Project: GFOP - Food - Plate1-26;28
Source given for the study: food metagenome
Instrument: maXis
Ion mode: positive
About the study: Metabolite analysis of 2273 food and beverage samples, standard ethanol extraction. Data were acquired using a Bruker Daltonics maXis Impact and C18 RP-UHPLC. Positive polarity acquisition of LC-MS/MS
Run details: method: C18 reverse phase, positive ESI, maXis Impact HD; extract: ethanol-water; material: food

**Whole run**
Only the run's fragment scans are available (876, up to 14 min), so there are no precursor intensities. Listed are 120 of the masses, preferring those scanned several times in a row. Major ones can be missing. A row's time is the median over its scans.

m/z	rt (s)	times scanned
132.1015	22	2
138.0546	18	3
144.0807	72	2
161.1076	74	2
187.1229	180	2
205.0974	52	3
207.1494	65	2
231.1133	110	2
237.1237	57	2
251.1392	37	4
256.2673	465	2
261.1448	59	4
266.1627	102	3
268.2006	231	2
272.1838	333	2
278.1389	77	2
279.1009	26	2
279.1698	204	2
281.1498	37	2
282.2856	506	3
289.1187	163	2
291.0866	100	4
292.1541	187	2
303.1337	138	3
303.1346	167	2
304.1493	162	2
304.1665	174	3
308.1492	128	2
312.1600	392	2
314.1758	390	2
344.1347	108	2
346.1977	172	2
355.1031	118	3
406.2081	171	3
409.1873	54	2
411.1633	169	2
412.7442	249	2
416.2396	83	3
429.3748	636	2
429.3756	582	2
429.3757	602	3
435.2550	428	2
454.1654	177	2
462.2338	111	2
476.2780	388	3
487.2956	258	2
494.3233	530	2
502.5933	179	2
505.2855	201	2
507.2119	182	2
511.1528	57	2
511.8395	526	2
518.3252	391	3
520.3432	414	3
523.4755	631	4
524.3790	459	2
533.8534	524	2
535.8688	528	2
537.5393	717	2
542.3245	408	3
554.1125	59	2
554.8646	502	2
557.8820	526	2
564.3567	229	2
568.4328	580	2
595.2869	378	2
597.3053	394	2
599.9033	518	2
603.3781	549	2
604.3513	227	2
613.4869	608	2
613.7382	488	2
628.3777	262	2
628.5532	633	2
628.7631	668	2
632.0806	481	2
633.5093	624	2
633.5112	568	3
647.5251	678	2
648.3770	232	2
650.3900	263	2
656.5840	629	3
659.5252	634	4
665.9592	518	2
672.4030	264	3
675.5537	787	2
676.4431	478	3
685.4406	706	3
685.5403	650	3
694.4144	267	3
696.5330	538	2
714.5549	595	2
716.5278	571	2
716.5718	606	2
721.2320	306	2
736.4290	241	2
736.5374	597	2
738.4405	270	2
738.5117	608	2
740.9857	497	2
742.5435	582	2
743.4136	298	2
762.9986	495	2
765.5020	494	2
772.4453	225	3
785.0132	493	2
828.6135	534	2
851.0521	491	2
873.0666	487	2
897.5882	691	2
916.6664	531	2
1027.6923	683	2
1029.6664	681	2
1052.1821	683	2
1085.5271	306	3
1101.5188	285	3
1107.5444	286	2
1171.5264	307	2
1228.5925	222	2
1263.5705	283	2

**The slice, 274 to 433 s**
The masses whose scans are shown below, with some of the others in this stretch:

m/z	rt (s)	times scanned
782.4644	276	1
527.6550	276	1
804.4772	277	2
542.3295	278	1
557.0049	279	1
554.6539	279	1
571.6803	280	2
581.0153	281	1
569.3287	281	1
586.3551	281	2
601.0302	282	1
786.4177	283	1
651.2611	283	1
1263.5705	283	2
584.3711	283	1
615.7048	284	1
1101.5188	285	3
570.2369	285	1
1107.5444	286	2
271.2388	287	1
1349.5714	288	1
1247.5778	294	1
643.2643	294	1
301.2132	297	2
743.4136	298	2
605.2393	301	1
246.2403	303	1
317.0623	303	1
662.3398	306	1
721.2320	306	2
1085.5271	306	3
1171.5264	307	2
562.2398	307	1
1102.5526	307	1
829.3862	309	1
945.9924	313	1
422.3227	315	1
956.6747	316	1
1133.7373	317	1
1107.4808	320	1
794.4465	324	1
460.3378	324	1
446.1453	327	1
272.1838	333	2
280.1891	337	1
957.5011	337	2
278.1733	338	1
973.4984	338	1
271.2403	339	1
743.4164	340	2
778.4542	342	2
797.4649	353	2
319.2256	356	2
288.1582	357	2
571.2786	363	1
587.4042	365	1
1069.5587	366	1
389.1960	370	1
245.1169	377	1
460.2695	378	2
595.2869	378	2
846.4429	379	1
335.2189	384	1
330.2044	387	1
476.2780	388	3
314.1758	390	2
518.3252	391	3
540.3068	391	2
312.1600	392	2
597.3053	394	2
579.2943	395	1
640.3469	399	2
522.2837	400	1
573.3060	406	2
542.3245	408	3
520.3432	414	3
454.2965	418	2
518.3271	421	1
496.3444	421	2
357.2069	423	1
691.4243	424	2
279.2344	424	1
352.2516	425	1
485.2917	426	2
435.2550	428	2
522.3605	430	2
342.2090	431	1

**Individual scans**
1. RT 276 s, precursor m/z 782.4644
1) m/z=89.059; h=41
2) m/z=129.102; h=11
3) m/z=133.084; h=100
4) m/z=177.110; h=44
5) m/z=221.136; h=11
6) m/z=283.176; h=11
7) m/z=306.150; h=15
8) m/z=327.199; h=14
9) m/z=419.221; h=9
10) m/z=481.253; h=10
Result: Tentative composition C34H72NO18+. Estimated probability 0.54.
Peak assignments:
- 419.221 C27H31O4+
- 327.199 C14H31O8+
- 306.150 C20H20NO2+
- 283.176 C12H27O7+
- 221.136 C10H21O5+
- 177.110 C8H17O4+
- 133.084 C6H13O3+
- 89.059 C4H9O2+

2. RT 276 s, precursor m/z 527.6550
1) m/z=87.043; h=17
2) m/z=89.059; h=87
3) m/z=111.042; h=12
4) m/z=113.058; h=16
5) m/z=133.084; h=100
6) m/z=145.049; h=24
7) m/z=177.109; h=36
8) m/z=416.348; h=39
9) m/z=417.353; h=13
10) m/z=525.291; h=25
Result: Fragments with one fitting formula: 89.059 C4H9O2+, 87.043 C4H7O2+. Possible markers: 89.059 (polyethylene glycol unit). Formula: undetermined. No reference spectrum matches.

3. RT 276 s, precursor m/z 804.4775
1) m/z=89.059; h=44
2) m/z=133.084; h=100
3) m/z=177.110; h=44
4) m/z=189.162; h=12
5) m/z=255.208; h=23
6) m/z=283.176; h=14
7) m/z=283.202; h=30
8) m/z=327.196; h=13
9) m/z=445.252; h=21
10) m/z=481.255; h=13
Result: Fragments with one fitting formula: 89.059 C4H9O2+. Possible markers: 89.059 (polyethylene glycol unit). Formula: undetermined. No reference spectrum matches.

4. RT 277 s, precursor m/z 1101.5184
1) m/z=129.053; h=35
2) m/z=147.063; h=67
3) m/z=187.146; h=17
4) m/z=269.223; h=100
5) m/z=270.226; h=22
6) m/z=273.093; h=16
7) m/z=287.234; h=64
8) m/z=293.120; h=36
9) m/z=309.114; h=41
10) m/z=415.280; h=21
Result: [M+H]+ of C50H84O26; a weak lead is C=CC(C)(CCC=C(CO)CCC=C(C)CCC=C(C)COC1OC(COC2OC(C)C(O)C(O)C2O)C(OC2OC(C)C(O)C(O)C2O)C(O)C1O)OC1OC(CO)C(OC2OC(CO)C(O)C(O)C2O)C(O)C1O or something close to it. Estimated probability 0.51. Likely class: Prenol lipids. A better scan would help confirm this.
Peak assignments:
- 415.280 C26H39O4+
- 287.234 C20H31O+
- 269.223 C20H29+
- 187.146 C14H19+
- 147.063 C6H11O4+
- 129.053 C6H9O3+
Candidates for C50H84O26 [M+H]+, with the chance of each:
- 7% C=CC(C)(CCC=C(CO)CCC=C(C)CCC=C(C)COC1OC(COC2OC(C)C(O)C(O)C2O)C(OC2OC(C)C(O)C(O)C2O)C(O)C1O)OC1OC(CO)C(OC2OC(CO)C(O)C(O)C2O)C(O)C1O
- 5% C=CC(C)(CCC=C(C)CCC=C(C)C(O)CC=C(C)COC1OC(COC2OC(C)C(O)C(O)C2O)C(OC2OC(C)C(O)C(O)C2O)C(O)C1O)OC1OC(CO)C(O)C(O)C1OC1OC(CO)C(O)C(O)C1O
- 3% Capsianoside III, C=CC(C)(CCC=C(C)CCC=C(C)CCC=C(C)COC1OC(CO)C(O)C(O)C1OC1OC(COC2OC(C)C(O)C(O)C2O)C(O)C(O)C1O)OC1OC(CO)C(O)C(O)C1OC1OC(CO)C(O)C(O)C1O
- 85% other

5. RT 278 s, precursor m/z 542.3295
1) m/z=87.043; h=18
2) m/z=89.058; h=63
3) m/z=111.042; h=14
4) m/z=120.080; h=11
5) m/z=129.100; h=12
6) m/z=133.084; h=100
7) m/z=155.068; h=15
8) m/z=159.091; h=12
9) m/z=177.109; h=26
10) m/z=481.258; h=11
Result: Fragments with one fitting formula: 89.058 C4H9O2+, 87.043 C4H7O2+. Possible markers: 89.058 (polyethylene glycol unit). Formula: undetermined. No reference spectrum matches.

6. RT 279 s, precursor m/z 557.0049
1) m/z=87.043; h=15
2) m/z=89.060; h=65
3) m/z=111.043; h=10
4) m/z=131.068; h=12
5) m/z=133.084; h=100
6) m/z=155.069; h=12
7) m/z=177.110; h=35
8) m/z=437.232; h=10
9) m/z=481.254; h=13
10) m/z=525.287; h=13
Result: Fragments with one fitting formula: 89.060 C4H9O2+, 87.043 C4H7O2+. Possible markers: 89.060 (polyethylene glycol unit). Formula: undetermined. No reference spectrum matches.

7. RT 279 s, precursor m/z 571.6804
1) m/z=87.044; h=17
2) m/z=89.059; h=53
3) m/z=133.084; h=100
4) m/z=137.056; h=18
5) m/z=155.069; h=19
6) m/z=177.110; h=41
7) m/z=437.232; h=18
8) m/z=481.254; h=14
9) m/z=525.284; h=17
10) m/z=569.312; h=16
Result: Fragments with one fitting formula: 89.059 C4H9O2+, 87.044 C4H7O2+. Possible markers: 89.059 (polyethylene glycol unit). Formula: undetermined. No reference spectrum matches.

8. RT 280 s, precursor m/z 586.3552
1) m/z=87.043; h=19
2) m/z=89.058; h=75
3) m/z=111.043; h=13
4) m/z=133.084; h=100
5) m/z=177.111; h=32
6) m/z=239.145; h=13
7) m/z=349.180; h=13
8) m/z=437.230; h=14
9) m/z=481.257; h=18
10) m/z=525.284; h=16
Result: C31H48N5O6+; most likely C31H47N5O6 as [M+H]+. No structure assigned. A better scan would help confirm this. Estimated probability 0.89.
Peak assignments:
- 437.230 C27H33O5+
- 349.180 C23H25O3+
- 239.145 C17H19O+
- 111.043 C6H7O2+
- 87.043 C4H7O2+

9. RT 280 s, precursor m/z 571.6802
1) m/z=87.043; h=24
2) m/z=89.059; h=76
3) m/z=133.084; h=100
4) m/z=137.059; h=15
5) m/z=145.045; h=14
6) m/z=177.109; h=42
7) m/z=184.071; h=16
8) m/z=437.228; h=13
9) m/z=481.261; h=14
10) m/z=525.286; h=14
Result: Fragments with one fitting formula: 89.059 C4H9O2+, 87.043 C4H7O2+. Possible markers: 89.059 (polyethylene glycol unit). Formula: undetermined. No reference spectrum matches.

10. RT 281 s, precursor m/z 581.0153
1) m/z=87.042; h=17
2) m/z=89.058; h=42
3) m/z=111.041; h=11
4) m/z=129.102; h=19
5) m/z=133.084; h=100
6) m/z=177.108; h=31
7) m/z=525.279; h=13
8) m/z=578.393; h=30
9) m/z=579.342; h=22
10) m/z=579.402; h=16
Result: Fragments with one fitting formula: 89.058 C4H9O2+. Possible markers: 89.058 (polyethylene glycol unit). Formula: undetermined. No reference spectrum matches.

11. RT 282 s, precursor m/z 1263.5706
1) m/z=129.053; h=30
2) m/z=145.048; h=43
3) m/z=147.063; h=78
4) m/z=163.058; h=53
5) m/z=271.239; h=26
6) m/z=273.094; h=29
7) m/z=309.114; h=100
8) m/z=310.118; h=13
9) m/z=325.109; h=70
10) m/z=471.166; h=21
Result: [M+H]+ of C56H94O31; a weak lead is C=CC(C)(CCC=C(C)CCC=C(C)CCC=C(C)COC1OC(COC2OC(C)C(O)C(O)C2O)C(O)C(O)C1OC1OC(CO)C(O)C(O)C1O)OC1OC(CO)C(OC2OC(CO)C(O)C(O)C2O)C(O)C1OC1OC(CO)C(O)C(O)C1O or something close to it. Estimated probability 0.51. Likely class: Prenol lipids.
Peak assignments:
- 271.239 C20H31+
- 163.058 C6H11O5+
- 147.063 C6H11O4+
- 145.048 C6H9O4+
- 129.053 C6H9O3+

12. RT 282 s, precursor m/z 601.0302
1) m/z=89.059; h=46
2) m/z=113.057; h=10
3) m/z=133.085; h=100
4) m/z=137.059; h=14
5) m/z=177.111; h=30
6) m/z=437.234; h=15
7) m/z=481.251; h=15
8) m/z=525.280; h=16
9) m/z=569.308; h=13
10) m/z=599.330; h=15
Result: Fragments with one fitting formula: 89.059 C4H9O2+. Possible markers: 89.059 (polyethylene glycol unit). Formula: undetermined. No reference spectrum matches.

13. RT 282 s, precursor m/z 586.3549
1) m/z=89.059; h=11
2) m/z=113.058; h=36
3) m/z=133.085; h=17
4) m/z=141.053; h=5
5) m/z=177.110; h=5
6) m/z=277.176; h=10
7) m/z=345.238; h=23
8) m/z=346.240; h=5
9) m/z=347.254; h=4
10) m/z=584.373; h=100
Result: Tentative composition C31H48N5O6+. A better scan would help confirm this.

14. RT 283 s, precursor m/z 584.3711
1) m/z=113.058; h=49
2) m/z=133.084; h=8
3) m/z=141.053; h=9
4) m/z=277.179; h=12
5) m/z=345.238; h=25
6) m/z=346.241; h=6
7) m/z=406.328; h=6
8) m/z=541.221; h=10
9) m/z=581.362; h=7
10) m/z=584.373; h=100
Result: Formula: undetermined. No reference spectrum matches.

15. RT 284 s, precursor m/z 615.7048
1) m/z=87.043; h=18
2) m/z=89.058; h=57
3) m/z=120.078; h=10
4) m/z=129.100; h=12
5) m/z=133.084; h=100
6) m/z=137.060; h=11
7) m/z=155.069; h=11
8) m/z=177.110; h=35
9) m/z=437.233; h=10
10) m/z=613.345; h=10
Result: Fragments with one fitting formula: 89.058 C4H9O2+, 87.043 C4H7O2+. Possible markers: 89.058 (polyethylene glycol unit). Formula: undetermined. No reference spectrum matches.

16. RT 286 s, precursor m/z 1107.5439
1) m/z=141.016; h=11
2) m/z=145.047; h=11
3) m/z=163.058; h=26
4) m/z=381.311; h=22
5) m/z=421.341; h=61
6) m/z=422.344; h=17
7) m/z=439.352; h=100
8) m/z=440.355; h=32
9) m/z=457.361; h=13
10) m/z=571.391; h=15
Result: [M+H]+ of C53H86O24; a weak lead is Soyasaponin A2, CC1(C)CC2C3=CCC4C5(C)CCC(OC6OC(C(=O)O)C(O)C(O)C6OC6OC(CO)C(O)C(O)C6O)C(C)(CO)C5CCC4(C)C3(C)CCC2(C)C(OC2OCC(O)C(OC3OC(CO)C(O)C(O)C3O)C2O)C1O or something close to it. Estimated probability 0.56. Likely class: Organooxygen compounds.
Peak assignments:
- 439.352 C30H47O2+
- 421.341 C30H45O+
- 381.311 C27H41O+
- 163.058 C6H11O5+
- 145.047 C6H9O4+
- 141.016 C6H5O4+

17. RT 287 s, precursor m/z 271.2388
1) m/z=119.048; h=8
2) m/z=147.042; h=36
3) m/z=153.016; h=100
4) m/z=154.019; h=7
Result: Tentative composition C20H31+. A better scan would help confirm this. Some main peaks are unassigned, so the spectrum may be mixed.

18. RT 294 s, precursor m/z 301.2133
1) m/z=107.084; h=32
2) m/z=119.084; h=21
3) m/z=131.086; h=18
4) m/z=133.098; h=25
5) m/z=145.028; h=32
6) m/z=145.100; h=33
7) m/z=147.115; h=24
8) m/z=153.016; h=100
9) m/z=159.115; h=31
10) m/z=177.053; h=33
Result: Tentative composition C20H29O2+. Estimated probability 0.66.
Peak assignments:
- 159.115 C12H15+
- 147.115 C11H15+
- 145.100 C11H13+
- 145.028 C9H5O2+
- 131.086 C10H11+
- 119.084 C9H11+
- 107.084 C8H11+

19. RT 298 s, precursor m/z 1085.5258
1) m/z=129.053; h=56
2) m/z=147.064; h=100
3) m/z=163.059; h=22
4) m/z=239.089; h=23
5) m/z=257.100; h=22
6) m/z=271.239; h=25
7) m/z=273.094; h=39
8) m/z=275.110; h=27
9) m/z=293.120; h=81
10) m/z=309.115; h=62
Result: [M+H]+ of C50H84O25; probably Capsianoside ii, C=CC(C)(CCC=C(C)CCC=C(C)CCC=C(C)COC1OC(C)C(O)C(OC2OC(COC3OC(C)C(O)C(O)C3O)C(O)C(O)C2O)C1O)OC1OC(CO)C(O)C(O)C1OC1OC(CO)C(O)C(O)C1O or a near isomer. Estimated probability 0.75. Likely class: Prenol lipids.
Peak assignments:
- 275.110 C12H19O7+
- 273.094 C12H17O7+
- 271.239 C20H31+
- 257.100 C12H17O6+
- 239.089 C12H15O5+
- 163.059 C6H11O5+
- 147.064 C6H11O4+
- 129.053 C6H9O3+

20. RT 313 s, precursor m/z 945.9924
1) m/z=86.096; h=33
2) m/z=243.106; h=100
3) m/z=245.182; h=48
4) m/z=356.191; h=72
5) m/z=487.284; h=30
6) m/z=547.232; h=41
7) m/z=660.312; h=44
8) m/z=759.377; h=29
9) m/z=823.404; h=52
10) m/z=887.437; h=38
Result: Fragments with one fitting formula: 86.096 C5H12N+. Possible markers: 86.096 (leucine or isoleucine immonium). Formula: undetermined. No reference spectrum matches.

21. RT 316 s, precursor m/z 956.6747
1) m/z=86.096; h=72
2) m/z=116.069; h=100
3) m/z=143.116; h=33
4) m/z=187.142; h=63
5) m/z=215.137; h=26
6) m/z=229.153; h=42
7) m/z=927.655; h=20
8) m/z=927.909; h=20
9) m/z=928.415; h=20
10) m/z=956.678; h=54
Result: Fragments with one fitting formula: 116.069 C5H10NO2+, 86.096 C5H12N+. Possible markers: 86.096 (leucine or isoleucine immonium). Formula: undetermined. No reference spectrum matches.

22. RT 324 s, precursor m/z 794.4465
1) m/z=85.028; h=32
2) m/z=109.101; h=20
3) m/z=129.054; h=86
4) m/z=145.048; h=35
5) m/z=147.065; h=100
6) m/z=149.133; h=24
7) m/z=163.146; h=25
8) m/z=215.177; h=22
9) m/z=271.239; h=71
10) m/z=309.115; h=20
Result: [M+NH4]+ of C38H64O16; probably Hexsose + Hexsose-deoxyHexose + C20H32, C=CC(C)(CCC=C(C)CCC=C(C)CCC=C(C)COC1OC(CO)C(O)C(O)C1O)OC1OC(CO)C(OC2OC(C)C(O)C(O)C2O)C(O)C1O or a near isomer. Estimated probability 0.85. Likely class: Prenol lipids.
Peak assignments:
- 271.239 C20H31+
- 215.177 C16H23+
- 163.146 C12H19+
- 149.133 C11H17+
- 147.065 C6H11O4+
- 145.048 C6H9O4+
- 129.054 C6H9O3+
- 109.101 C8H13+
- 85.028 C4H5O2+

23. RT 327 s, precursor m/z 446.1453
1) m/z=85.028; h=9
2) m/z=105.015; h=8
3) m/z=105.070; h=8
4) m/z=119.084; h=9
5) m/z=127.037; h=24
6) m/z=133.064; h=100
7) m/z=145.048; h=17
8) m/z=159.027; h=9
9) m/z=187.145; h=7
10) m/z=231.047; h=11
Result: Formula: undetermined. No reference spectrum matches.

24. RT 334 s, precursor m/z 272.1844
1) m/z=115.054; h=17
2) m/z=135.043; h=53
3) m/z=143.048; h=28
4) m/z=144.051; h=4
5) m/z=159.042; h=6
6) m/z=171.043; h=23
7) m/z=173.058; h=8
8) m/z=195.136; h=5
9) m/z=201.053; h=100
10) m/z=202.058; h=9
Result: Tentative composition C14H26NO4+. A better scan would help confirm this. Some main peaks are unassigned, so the spectrum may be mixed.

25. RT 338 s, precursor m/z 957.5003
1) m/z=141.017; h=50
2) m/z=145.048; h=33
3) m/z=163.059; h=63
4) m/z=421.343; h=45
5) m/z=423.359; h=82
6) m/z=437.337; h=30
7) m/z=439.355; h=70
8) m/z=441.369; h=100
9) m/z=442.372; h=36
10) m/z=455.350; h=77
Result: Tentative composition C48H75O19+. The selected precursor is its M+2 isotope peak. Estimated probability 0.67.

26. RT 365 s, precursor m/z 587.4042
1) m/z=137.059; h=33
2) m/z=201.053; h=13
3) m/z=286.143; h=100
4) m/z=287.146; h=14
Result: Ranked ion formulas (unconfirmed): C34H55N2O6+, score 0.13. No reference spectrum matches.

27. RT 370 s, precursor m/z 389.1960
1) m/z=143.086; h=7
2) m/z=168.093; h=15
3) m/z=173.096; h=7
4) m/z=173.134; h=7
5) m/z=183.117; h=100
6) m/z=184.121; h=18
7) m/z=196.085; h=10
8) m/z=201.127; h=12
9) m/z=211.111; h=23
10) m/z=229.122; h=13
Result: C22H29O6+; most likely C22H28O6 as [M+H]+. No structure assigned. Estimated probability 0.84.
Peak assignments:
- 229.122 C15H17O2+
- 211.111 C15H15O+
- 201.127 C14H17O+
- 183.117 C14H15+
- 173.134 C13H17+
- 173.096 C12H13O+
- 143.086 C11H11+

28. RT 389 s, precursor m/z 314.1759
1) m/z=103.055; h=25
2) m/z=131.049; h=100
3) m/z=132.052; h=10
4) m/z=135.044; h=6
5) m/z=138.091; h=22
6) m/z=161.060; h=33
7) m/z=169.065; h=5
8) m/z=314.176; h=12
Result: Ion formula C19H24NO3+; adduct and structure open. Estimated probability 1.00. Likely class: Benzodioxoles.
Peak assignments:
- 314.176 precursor
- 169.065 C12H9O+
- 161.060 C10H9O2+
- 138.091 C8H12NO+
- 135.044 C8H7O2+
- 131.049 C9H7O+
- 103.055 C8H7+

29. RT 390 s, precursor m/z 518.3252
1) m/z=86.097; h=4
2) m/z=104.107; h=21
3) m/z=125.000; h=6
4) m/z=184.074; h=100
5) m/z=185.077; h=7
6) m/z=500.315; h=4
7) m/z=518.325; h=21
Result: [M+H]+ of LPC 18:3, C26H48NO7P (rule-based lipid annotation). The chain is known only by its carbons and double bonds.
Peak assignments:
- 518.325 precursor
- 500.315 C26H47NO6P+ loss of H2O
- 125.000 C2H6O4P+
- 104.107 C5H14NO+
- 86.097 C5H12N+

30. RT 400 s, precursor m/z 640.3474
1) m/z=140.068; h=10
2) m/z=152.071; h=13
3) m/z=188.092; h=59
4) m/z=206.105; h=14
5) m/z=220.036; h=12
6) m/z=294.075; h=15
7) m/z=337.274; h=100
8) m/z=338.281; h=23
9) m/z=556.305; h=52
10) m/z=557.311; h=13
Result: C29H55NO12P+; most likely C29H54NO12P as [M+H]+. No structure assigned. Estimated probability 0.97. Likely class: Glycerophospholipids.
Peak assignments:
- 337.274 C21H37O3+
- 220.036 C7H11NO5P+
- 188.092 C8H14NO4+
- 152.071 C8H10NO2+
Candidates for C29H54NO12P [M+H]+, with the chance of each:
- 44% CCCCCC=CCC=CCCCCCCCC(=O)OCC(O)COP(=O)(O)OCCNCC1(O)OCC(O)C(O)C1O
- 27% CCCCCC=CCC=CCCCCCCCC(=O)OC(CO)COP(=O)(O)OCCNCC1(O)OCC(O)C(O)C1O
- 6% Hexosyl LPE 18:2, CCCCCC=CCC=CCCCCCCCC(=O)OC(CO)COP(=O)(O)OCCNC1OC(CO)C(O)C(O)C1O
- 23% other

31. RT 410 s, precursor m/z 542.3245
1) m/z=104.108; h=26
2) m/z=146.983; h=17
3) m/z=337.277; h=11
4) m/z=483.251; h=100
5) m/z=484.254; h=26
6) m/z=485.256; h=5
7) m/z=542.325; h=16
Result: C26H50NNaO7P+; most likely C26H50NO7P as [M+Na]+. No structure assigned. Estimated probability 0.99. Likely class: Glycerophospholipids.
Peak assignments:
- 542.325 precursor
- 483.251 C23H41NaO7P+ loss of C3H9N
- 104.108 C5H14NO+

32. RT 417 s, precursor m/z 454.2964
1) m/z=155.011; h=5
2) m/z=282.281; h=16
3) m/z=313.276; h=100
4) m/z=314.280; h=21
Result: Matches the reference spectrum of LPE 16:0: C21H44NO7P, ion [M+H]+. Class: lysophosphatidylethanolamine.
Peak assignments:
- 313.276 C19H37O3+
- 282.281 C18H36NO+

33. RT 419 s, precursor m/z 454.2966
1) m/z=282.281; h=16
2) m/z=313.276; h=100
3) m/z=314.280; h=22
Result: Lipid LPE 16:0 (C21H44NO7P, [M+H]+), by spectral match. Compound class: lysophosphatidylethanolamine.
Peak assignments:
- 313.276 C19H37O3+
- 282.281 C18H36NO+

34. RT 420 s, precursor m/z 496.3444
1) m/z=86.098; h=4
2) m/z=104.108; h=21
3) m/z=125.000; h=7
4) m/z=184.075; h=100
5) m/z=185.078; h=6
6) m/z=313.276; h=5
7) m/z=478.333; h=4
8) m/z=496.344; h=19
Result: LPC 16:0, C24H51NO7P, [M]+ (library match). Branching and the place of the chain on the backbone are not determined. Belongs to lysophosphatidylcholine.
Peak assignments:
- 496.344 precursor
- 478.333 C24H49NO6P+ loss of H2O
- 125.000 C2H6O4P+
- 104.108 C5H14NO+
- 86.098 C5H12N+

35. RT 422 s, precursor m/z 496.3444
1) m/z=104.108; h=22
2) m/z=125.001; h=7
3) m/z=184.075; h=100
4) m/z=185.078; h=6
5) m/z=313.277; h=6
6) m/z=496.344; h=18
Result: Lipid LPC 16:0 (C24H50NO7P, [M+H]+), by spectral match. The spectrum gives chain length, not branching or attachment site. Class: lysophosphatidylcholine.
Peak assignments:
- 496.344 precursor
- 125.001 C2H6O4P+
- 104.108 C5H14NO+

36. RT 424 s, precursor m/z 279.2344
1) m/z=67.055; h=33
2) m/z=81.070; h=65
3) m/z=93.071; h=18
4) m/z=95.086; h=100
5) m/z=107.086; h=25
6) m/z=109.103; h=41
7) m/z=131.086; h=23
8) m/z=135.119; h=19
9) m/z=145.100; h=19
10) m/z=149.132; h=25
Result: C18H30O2, seen as [M+H]+: FA 18:3. Double-bond position and branching are not determined. (fatty acid).
Peak assignments:
- 149.132 C11H17+
- 145.100 C11H13+
- 131.086 C10H11+
- 109.103 C8H13+
- 107.086 C8H11+
- 95.086 C7H11+
- 93.071 C7H9+
- 81.070 C6H9+
- 67.055 C5H7+

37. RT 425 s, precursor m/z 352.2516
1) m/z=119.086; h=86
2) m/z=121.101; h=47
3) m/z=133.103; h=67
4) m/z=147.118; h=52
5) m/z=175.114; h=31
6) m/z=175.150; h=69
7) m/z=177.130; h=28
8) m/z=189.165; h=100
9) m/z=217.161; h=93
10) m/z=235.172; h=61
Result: C20H34NO4+; most likely C20H30O4 as [M+NH4]+. No structure assigned. Estimated probability 0.99. Likely class: Prenol lipids.
Peak assignments:
- 235.172 C15H23O2+
- 217.161 C15H21O+
- 189.165 C14H21+
- 147.118 C11H15+
- 133.103 C10H13+
- 121.101 C9H13+
- 119.086 C9H11+
Candidates for C20H30O4 [M+NH4]+, with the chance of each:
- 11% Crispanone, CC=C(C)C(=O)OC1C=C(C)CCC2(O)C(C(C)C)CC(=O)C12C
- 11% Lapidine, CC=C(C)C(=O)OC1CC(C)=CC(=O)C2(C)CCC(O)(C(C)C)C12
- 78% other

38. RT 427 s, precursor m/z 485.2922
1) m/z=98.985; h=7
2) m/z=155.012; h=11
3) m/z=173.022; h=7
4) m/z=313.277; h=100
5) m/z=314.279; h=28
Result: Tentative composition C22H46O9P+. Another ion of the same compound would help confirm this. Estimated probability 0.52.
Peak assignments:
- 313.277 C19H37O3+
- 98.985 H4O4P+

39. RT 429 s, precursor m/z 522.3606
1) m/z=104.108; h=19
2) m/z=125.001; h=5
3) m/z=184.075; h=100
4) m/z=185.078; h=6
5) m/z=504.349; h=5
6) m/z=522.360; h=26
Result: Ion formula C26H53NO7P+; adduct and structure open. Estimated probability 1.00. Likely class: Glycerophospholipids.
Peak assignments:
- 522.360 precursor
- 504.349 C26H51NO6P+ loss of H2O
- 125.001 C2H6O4P+
- 104.108 C5H14NO+

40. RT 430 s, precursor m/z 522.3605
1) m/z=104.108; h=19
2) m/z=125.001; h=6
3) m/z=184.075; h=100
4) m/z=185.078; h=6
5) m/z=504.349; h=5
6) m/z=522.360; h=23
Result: Ion formula C26H53NO7P+; adduct and structure open. Estimated probability 1.00. Likely class: Glycerophospholipids.
Peak assignments:
- 522.360 precursor
- 504.349 C26H51NO6P+ loss of H2O
- 125.001 C2H6O4P+
- 104.108 C5H14NO+

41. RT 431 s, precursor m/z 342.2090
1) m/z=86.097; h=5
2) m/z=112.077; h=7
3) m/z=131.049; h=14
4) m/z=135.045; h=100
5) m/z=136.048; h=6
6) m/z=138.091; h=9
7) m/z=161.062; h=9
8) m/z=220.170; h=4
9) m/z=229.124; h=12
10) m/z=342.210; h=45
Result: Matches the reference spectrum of Pipernonaline. Formula C21H27NO3, ion [M+H]+, structure C1CCCN(C(=O)C=CCCCCC=Cc2ccc3c(c2)OCO3)C1. Class: Organoheterocyclic compounds / Benzodioxoles.
Peak assignments:
- 229.124 C15H17O2+
- 220.170 C14H22NO+
- 138.091 C8H12NO+
- 135.045 C8H7O2+
- 131.049 C9H7O+
- 112.077 C6H10NO+
- 86.097 C5H12N+

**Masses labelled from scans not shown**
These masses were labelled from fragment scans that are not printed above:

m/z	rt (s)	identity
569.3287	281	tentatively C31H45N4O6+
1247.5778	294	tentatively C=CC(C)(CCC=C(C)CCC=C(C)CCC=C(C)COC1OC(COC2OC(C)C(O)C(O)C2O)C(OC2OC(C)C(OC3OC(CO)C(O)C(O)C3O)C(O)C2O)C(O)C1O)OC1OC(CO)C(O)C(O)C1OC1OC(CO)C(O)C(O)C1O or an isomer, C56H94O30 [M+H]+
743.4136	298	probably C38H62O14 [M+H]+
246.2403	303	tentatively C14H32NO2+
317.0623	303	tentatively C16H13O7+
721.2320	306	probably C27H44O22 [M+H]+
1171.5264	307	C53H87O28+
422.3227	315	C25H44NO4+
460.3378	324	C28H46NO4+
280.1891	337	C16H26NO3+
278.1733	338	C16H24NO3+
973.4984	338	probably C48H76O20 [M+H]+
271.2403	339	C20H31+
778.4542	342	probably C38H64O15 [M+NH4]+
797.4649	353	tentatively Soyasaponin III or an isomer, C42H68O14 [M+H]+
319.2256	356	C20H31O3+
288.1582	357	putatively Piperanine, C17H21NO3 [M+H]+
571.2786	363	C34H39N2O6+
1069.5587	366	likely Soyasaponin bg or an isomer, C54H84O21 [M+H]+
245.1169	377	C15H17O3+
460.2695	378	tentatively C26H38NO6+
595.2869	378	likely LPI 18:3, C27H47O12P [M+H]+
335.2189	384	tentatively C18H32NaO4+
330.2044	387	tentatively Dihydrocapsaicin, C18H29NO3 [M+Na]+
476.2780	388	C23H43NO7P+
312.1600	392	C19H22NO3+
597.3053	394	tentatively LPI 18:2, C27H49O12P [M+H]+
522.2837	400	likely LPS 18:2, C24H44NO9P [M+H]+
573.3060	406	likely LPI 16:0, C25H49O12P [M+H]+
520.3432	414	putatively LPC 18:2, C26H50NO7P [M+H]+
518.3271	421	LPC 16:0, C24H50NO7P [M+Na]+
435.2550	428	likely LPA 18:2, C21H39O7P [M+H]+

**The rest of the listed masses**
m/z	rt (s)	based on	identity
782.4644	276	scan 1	tentatively C34H72NO18+, in a PEG-type series, so probably a contaminant
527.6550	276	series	probably a PEG-type polymer or detergent, one of a series 44.026 Da apart in neutral mass
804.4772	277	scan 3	unlabelled
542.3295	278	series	probably a PEG-type polymer or detergent, one of a series 44.026 Da apart in neutral mass
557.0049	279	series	probably a PEG-type polymer or detergent, one of a series 44.026 Da apart in neutral mass
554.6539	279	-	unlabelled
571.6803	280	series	probably a PEG-type polymer or detergent, one of a series 44.026 Da apart in neutral mass
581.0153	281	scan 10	unlabelled
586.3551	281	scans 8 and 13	probably C31H47N5O6 [M+H]+
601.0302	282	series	probably a PEG-type polymer or detergent, one of a series 44.026 Da apart in neutral mass
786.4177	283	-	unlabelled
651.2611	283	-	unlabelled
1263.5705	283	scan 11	tentatively C=CC(C)(CCC=C(C)CCC=C(C)CCC=C(C)COC1OC(COC2OC(C)C(O)C(O)C2O)C(O)C(O)C1OC1OC(CO)C(O)C(O)C1O)OC1OC(CO)C(OC2OC(CO)C(O)C(O)C2O)C(O)C1OC1OC(CO)C(O)C(O)C1O or an isomer, C56H94O31 [M+H]+
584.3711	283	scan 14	unlabelled
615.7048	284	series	probably a PEG-type polymer or detergent, one of a series 44.026 Da apart in neutral mass
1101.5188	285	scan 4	tentatively C=CC(C)(CCC=C(CO)CCC=C(C)CCC=C(C)COC1OC(COC2OC(C)C(O)C(O)C2O)C(OC2OC(C)C(O)C(O)C2O)C(O)C1O)OC1OC(CO)C(OC2OC(CO)C(O)C(O)C2O)C(O)C1O or an isomer, C50H84O26 [M+H]+
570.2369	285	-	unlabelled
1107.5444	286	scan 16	tentatively Soyasaponin A2 or an isomer, C53H86O24 [M+H]+
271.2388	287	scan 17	tentatively C20H31+ (the spectrum may be mixed)
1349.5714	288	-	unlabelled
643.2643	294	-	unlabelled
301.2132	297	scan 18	tentatively C20H29O2+
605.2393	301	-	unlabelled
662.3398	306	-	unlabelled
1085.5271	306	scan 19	likely Capsianoside ii or an isomer, C50H84O25 [M+H]+
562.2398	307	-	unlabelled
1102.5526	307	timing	probably [M+NH4]+ of the molecule that gives 1085.5271 (likely Capsianoside ii or an isomer)
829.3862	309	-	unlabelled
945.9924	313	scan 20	unlabelled
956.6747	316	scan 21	unlabelled
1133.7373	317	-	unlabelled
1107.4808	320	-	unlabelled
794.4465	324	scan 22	likely Hexsose + Hexsose-deoxyHexose + C20H32 or an isomer, C38H64O16 [M+NH4]+
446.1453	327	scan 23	unlabelled
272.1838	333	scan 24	tentatively C14H26NO4+ (the spectrum may be mixed)
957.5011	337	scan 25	perhaps an isotope peak of C48H75O19+
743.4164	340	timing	probably [M+H-H2O]+ of the molecule that gives 778.4542 (C38H64O15)
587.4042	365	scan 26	unlabelled
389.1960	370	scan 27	probably C22H28O6 [M+H]+
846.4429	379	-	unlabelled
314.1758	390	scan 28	C19H24NO3+
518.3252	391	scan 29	LPC 18:3, C26H48NO7P [M+H]+
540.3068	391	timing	probably [M+Na]+ of the molecule that gives 518.3252 (LPC 18:3)
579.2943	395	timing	probably [M+H-H2O]+ of the molecule that gives 597.3053 (tentatively LPI 18:2)
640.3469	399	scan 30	probably C29H54NO12P [M+H]+
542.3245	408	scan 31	probably C26H50NO7P [M+Na]+
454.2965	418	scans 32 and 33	putatively LPE 16:0, C21H44NO7P [M+H]+
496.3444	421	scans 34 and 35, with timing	putatively LPC 16:0, C24H51NO7P [M]+, though it may just be [M+H]+ of the molecule that gives 518.3271 (LPC 16:0)
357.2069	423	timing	probably [M+Na]+ of the molecule that gives 352.2516 (C20H30O4)
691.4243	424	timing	probably [2M+Na]+ of the molecule that gives 352.2516 (C20H30O4)
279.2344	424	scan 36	putatively FA 18:3, C18H30O2 [M+H]+
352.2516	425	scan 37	probably C20H30O4 [M+NH4]+
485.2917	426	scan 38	tentatively C22H46O9P+
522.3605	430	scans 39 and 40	C26H53NO7P+
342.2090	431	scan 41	putatively Pipernonaline, C21H27NO3 [M+H]+

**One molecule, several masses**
- At 306 s, 2 masses probably come from one molecule, likely Capsianoside ii or an isomer (C50H84O25): 1085.5271 [M+H]+ and 1102.5526 [M+NH4]+.
- At 342 s, 2 masses probably come from one molecule, C38H64O15: 778.4542 [M+NH4]+ and 743.4164 [M+H-H2O]+.
- At 391 s, 2 masses probably come from one molecule, LPC 18:3 (C26H48NO7P): 518.3252 [M+H]+ and 540.3068 [M+Na]+.
- At 394 s, 2 masses probably come from one molecule, tentatively LPI 18:2 (C27H49O12P): 597.3053 [M+H]+ and 579.2943 [M+H-H2O]+.
- At 425 s, 3 masses probably come from one molecule, C20H30O4: 352.2516 [M+NH4]+, 357.2069 [M+Na]+ and 691.4243 [2M+Na]+.